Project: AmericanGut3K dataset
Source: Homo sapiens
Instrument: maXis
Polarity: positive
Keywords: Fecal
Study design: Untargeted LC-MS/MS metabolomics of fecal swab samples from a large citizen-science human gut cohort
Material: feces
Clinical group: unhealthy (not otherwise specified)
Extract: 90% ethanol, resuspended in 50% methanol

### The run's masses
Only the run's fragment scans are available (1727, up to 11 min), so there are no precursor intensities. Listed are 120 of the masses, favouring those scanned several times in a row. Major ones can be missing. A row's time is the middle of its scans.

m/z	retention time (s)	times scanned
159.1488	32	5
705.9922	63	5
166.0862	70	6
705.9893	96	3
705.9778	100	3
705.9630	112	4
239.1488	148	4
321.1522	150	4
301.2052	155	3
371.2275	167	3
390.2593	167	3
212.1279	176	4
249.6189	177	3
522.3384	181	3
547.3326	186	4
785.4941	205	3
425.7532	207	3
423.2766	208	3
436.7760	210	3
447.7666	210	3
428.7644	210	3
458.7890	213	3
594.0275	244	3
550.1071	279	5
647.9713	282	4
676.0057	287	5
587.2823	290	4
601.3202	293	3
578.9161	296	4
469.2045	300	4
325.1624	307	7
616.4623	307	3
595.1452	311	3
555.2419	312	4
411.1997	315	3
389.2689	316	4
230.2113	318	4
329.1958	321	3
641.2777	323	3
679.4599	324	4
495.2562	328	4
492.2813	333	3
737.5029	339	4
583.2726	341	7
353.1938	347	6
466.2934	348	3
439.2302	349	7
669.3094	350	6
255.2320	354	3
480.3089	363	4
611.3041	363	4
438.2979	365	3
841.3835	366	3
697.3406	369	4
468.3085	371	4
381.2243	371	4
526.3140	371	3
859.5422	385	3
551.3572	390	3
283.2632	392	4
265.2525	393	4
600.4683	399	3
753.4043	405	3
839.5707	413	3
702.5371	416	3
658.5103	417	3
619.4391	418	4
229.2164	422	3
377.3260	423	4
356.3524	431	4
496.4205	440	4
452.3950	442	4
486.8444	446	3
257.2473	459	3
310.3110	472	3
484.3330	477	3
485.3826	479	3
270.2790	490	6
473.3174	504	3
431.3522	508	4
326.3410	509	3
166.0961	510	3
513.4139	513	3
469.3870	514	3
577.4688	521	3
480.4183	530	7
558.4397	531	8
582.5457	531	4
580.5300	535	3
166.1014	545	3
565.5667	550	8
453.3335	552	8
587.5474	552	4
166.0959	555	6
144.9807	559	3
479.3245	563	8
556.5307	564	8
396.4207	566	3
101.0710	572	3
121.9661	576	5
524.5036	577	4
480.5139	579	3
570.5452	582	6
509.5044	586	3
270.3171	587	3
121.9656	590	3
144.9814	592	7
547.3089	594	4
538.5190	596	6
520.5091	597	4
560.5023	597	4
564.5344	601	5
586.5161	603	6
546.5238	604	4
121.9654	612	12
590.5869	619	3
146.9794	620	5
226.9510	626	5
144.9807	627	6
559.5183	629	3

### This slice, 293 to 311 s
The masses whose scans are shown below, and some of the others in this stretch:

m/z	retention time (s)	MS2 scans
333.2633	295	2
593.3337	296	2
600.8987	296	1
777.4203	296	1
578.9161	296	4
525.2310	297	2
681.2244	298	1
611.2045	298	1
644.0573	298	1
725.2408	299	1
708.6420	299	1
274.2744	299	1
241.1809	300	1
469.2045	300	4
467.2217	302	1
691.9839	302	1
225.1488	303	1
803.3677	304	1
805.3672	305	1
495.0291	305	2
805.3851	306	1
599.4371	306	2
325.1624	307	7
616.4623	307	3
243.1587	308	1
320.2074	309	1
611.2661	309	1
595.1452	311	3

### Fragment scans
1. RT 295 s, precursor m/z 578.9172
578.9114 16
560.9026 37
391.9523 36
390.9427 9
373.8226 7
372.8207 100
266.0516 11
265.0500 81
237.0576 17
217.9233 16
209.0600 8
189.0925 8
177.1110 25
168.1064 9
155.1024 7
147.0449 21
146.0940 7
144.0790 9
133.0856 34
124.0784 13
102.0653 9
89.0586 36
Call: Small ions: 102.0653 C3H8N3O+, 89.0586 C4H9O2+.

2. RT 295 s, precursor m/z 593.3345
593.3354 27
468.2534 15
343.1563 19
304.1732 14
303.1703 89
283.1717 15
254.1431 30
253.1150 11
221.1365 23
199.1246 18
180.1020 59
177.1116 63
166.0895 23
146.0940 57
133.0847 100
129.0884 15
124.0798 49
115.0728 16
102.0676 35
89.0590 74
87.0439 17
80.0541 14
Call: C33H45N4O6+; most likely C33H44N4O6 as [M+H]+. No structure assigned. A better scan would help confirm this. Confidence 0.82.
Fragment ions:
- 87.0439 C4H7O2+
- 180.1020 C10H14NO2+
- 253.1150 C7H17N4O6+
- 303.1703 C17H23N2O3+
- 468.2534 C31H34NO3+
- 593.3354 precursor
Possible structures for C33H44N4O6 [M+H]+ (probability):
- Urobilinogen, CCC1=C(C)C(Cc2[nH]c(Cc3[nH]c(CC4NC(=O)C(C)=C4CC)c(C)c3CCC(=O)O)c(CCC(=O)O)c2C)NC1=O, p=38%
- CCC1=C(C)C(Cc2[nH]c(Cc3[nH]c(CC4NC(=O)C(CC)=C4C)c(C)c3CCC(=O)O)c(CCC(=O)O)c2C)NC1=O, p=3%
- CCC1=C(C)C(Cc2[nH]c(Cc3[nH]c(C=C4NC(=O)C(C)C4CC)c(C)c3CCC(=O)O)c(CCC(=O)O)c2C)NC1=O, p=3%
- other, p=56%

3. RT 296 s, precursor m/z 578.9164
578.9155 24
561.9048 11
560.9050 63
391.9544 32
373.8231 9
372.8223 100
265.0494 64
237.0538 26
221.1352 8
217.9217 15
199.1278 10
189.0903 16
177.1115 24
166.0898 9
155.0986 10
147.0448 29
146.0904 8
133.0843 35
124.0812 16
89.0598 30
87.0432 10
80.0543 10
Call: Neutral losses: H2O to 560.9050. Small ions: 89.0598 C4H9O2+, 87.0432 C4H7O2+.

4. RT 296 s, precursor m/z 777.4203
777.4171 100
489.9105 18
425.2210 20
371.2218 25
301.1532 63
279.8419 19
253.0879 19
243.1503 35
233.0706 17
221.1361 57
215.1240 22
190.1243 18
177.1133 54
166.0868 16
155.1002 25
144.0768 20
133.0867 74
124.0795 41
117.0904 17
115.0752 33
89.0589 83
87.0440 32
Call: Small ions: 166.0868 C9H12NO2+, 89.0589 C4H9O2+, 87.0440 C4H7O2+.

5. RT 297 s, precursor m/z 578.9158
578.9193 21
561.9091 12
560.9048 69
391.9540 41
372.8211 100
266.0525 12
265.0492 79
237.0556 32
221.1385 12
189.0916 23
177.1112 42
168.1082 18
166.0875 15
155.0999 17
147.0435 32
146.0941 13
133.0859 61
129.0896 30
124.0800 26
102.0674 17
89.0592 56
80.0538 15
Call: Neutral losses: H2O to 560.9048. Small ions: 89.0592 C4H9O2+.

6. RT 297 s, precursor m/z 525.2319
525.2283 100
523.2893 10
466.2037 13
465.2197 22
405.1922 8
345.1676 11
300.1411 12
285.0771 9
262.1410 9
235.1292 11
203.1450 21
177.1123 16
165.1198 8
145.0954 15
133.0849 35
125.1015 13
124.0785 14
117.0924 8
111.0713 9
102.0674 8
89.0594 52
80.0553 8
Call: Tentative composition C24H38NaO11+. A better scan would help confirm this.

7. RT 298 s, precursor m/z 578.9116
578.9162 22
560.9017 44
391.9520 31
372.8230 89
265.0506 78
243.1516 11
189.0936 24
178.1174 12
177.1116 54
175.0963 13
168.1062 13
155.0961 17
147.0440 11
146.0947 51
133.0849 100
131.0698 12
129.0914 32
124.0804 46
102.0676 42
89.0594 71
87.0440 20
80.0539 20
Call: Neutral losses: H2O to 560.9017. Small ions: 129.0914 C7H13O2+, 89.0594 C4H9O2+, 87.0440 C4H7O2+.

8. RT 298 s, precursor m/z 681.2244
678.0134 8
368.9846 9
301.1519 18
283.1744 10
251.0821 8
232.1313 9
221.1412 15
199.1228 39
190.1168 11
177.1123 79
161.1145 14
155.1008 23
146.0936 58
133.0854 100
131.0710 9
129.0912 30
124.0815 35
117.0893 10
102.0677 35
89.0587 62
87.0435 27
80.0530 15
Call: Small ions: 131.0710 C6H11O3+, 129.0912 C7H13O2+, 89.0587 C4H9O2+, 87.0435 C4H7O2+.

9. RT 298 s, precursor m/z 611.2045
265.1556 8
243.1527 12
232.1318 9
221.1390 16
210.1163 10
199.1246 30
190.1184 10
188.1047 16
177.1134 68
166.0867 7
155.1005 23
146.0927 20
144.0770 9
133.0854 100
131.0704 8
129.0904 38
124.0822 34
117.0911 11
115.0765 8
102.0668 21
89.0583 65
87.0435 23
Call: Small ions: 166.0867 C9H12NO2+, 131.0704 C6H11O3+, 117.0911 C6H13O2+, 87.0435 C4H7O2+.

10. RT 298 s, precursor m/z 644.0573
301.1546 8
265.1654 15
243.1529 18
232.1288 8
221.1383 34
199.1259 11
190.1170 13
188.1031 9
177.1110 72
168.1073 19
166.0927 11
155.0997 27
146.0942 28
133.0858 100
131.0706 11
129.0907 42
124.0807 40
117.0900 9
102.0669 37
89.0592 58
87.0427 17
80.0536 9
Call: Small ions: 131.0706 C6H11O3+, 89.0592 C4H9O2+.

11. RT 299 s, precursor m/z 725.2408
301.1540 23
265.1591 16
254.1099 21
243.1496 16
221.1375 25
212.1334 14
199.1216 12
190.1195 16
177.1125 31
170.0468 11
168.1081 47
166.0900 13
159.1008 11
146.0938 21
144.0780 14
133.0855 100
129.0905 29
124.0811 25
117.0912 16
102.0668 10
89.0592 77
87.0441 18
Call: Small ions: 117.0912 C6H13O2+, 89.0592 C4H9O2+, 87.0441 C4H7O2+.

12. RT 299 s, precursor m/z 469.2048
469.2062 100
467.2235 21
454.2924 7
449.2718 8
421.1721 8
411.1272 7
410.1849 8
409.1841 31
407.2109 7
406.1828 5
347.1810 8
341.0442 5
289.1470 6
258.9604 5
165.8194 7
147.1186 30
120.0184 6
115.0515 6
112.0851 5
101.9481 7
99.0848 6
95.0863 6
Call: Neutral losses: C2H4O2 to 409.1841. Small ions: 95.0863 C7H11+.

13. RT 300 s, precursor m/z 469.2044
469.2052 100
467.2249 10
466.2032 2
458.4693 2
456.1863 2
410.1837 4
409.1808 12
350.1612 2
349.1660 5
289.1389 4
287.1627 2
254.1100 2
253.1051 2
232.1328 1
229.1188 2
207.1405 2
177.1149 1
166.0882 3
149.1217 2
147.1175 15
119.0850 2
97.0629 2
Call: Tentative composition C21H34NaO10+. Confidence 0.81.
Fragment ions:
- 97.0629 C4H10NaO+
- 119.0850 C9H11+
- 147.1175 C11H15+
- 229.1188 C13H18NaO2+
- 254.1100 C20H14+•
- 289.1389 C15H22NaO4+ (C6H12O6 lost)
- 349.1660 C19H25O6+
- 409.1808 C19H30NaO8+ (C2H4O2 lost)
- 469.2052 precursor

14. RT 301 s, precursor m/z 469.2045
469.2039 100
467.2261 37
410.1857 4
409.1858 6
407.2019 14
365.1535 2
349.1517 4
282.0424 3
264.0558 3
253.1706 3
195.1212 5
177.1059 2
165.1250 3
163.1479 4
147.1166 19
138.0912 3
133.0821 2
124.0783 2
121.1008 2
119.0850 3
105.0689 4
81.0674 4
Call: Tentative composition C21H34NaO10+. Confidence 0.59.
Fragment ions:
- 105.0689 C8H9+
- 119.0850 C9H11+
- 121.1008 C9H13+
- 147.1166 C11H15+
- 163.1479 C12H19+
- 165.1250 C9H18NaO+
- 195.1212 C8H19O5+
- 407.2019 C20H32NaO7+ (CH2O3 lost)
- 409.1858 C21H29O8+
- 469.2039 precursor

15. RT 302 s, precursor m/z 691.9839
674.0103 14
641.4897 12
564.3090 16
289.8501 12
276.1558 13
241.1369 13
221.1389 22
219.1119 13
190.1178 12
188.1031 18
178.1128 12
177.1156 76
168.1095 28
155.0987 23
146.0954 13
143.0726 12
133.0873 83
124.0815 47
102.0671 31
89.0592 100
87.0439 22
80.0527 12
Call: Small ions: 146.0954 C10H12N+, 89.0592 C4H9O2+, 87.0439 C4H7O2+.

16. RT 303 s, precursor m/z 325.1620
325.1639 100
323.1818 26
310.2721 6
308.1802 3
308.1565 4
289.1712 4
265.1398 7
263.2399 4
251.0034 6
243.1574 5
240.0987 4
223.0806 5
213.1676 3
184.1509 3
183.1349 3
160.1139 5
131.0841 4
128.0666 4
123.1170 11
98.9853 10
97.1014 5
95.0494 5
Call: Tentative composition C15H26NaO6+. A better scan would help confirm this.

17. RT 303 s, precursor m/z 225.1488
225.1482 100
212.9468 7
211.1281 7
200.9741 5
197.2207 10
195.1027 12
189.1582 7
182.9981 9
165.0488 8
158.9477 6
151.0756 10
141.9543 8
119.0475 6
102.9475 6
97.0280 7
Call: Tentative composition C13H21O3+.

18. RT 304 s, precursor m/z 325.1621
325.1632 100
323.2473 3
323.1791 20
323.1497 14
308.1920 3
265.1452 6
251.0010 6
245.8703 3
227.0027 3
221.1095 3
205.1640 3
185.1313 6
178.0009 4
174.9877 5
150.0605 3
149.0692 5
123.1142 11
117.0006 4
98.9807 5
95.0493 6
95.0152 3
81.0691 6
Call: Tentative composition C15H26NaO6+. A better scan would help confirm this.

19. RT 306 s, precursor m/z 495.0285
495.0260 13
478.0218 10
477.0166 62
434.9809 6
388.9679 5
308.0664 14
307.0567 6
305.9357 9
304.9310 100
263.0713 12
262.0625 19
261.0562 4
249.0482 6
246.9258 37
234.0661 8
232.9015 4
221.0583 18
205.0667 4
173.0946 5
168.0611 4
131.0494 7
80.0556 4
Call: Neutral losses: H2O to 477.0166. Formula candidates: C20H15BrF3N4O3+, score 0.08.

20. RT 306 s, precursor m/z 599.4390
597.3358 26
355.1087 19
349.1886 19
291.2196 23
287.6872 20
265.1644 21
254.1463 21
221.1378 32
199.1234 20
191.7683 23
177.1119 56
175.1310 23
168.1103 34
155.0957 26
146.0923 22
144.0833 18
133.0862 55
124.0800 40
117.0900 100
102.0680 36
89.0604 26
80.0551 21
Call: Composition C30H63O11+; not identified further. A better scan would help confirm this. Some main peaks are unassigned, so the spectrum may be mixed.

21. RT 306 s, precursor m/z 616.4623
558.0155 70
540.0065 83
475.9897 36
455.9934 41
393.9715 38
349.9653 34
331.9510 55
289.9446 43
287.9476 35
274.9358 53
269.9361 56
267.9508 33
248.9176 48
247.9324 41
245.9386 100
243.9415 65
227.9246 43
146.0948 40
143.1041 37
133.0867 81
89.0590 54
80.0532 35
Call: Tentative composition C30H66NO11+. A better scan would help confirm this. Some main peaks are unassigned, so the spectrum may be mixed.

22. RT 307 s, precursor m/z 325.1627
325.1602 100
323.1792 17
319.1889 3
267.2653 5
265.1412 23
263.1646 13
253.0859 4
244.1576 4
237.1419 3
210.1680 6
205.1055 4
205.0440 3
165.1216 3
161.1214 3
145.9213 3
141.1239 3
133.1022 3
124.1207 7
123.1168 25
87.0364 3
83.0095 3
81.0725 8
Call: Tentative composition C15H26NaO6+.

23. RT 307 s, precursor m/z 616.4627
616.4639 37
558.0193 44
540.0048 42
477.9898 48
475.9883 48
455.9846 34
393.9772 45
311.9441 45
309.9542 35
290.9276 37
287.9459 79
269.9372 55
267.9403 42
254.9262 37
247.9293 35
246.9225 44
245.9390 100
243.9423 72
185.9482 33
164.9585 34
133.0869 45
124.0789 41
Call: Tentative composition C30H66NO11+. Some main peaks are unassigned, so the spectrum may be mixed.

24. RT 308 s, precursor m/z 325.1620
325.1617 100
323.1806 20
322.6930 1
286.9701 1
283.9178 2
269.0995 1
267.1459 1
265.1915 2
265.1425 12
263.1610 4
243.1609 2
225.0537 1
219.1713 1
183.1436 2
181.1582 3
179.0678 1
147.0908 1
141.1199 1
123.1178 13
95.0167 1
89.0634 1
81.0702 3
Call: Tentative composition C15H26NaO6+. A better scan would help confirm this.

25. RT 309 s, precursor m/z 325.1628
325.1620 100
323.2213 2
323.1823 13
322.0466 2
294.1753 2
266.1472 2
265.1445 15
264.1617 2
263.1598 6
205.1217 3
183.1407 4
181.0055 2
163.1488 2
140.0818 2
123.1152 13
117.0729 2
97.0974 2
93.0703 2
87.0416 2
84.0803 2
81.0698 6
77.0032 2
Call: Small ions: 163.1488 C12H19+, 93.0703 C7H9+, 84.0803 C5H10N+, 81.0698 C6H9+.

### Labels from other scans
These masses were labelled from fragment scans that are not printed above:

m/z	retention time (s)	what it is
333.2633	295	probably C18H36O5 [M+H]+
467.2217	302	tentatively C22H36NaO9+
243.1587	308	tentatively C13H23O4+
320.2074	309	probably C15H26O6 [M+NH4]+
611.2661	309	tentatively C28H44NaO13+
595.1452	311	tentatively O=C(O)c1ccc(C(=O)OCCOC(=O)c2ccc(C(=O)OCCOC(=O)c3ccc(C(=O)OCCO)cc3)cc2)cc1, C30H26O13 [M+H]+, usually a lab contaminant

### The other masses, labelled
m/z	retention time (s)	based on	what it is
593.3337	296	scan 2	probably C33H44N4O6 [M+H]+
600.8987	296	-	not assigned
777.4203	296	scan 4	not assigned
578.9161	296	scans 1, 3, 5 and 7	not assigned
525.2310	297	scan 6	tentatively C24H38NaO11+
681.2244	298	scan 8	not assigned
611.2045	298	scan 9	not assigned
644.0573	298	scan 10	not assigned
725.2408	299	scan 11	not assigned
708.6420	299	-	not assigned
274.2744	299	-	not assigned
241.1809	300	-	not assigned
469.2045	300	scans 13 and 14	tentatively C21H34NaO10+
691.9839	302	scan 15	not assigned
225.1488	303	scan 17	tentatively C13H21O3+
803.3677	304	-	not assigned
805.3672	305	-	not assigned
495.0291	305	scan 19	not assigned
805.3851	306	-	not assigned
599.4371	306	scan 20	probably C30H63O11+ (the spectrum may be mixed)
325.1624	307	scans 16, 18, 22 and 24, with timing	probably [M+Na]+ of the molecule that gives 320.2074 (C15H26O6)
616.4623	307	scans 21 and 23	tentatively C30H66NO11+ (the spectrum may be mixed)

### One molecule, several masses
- At 309 s, 2 masses probably come from one molecule, C15H26O6: 320.2074 [M+NH4]+ and 325.1624 [M+Na]+.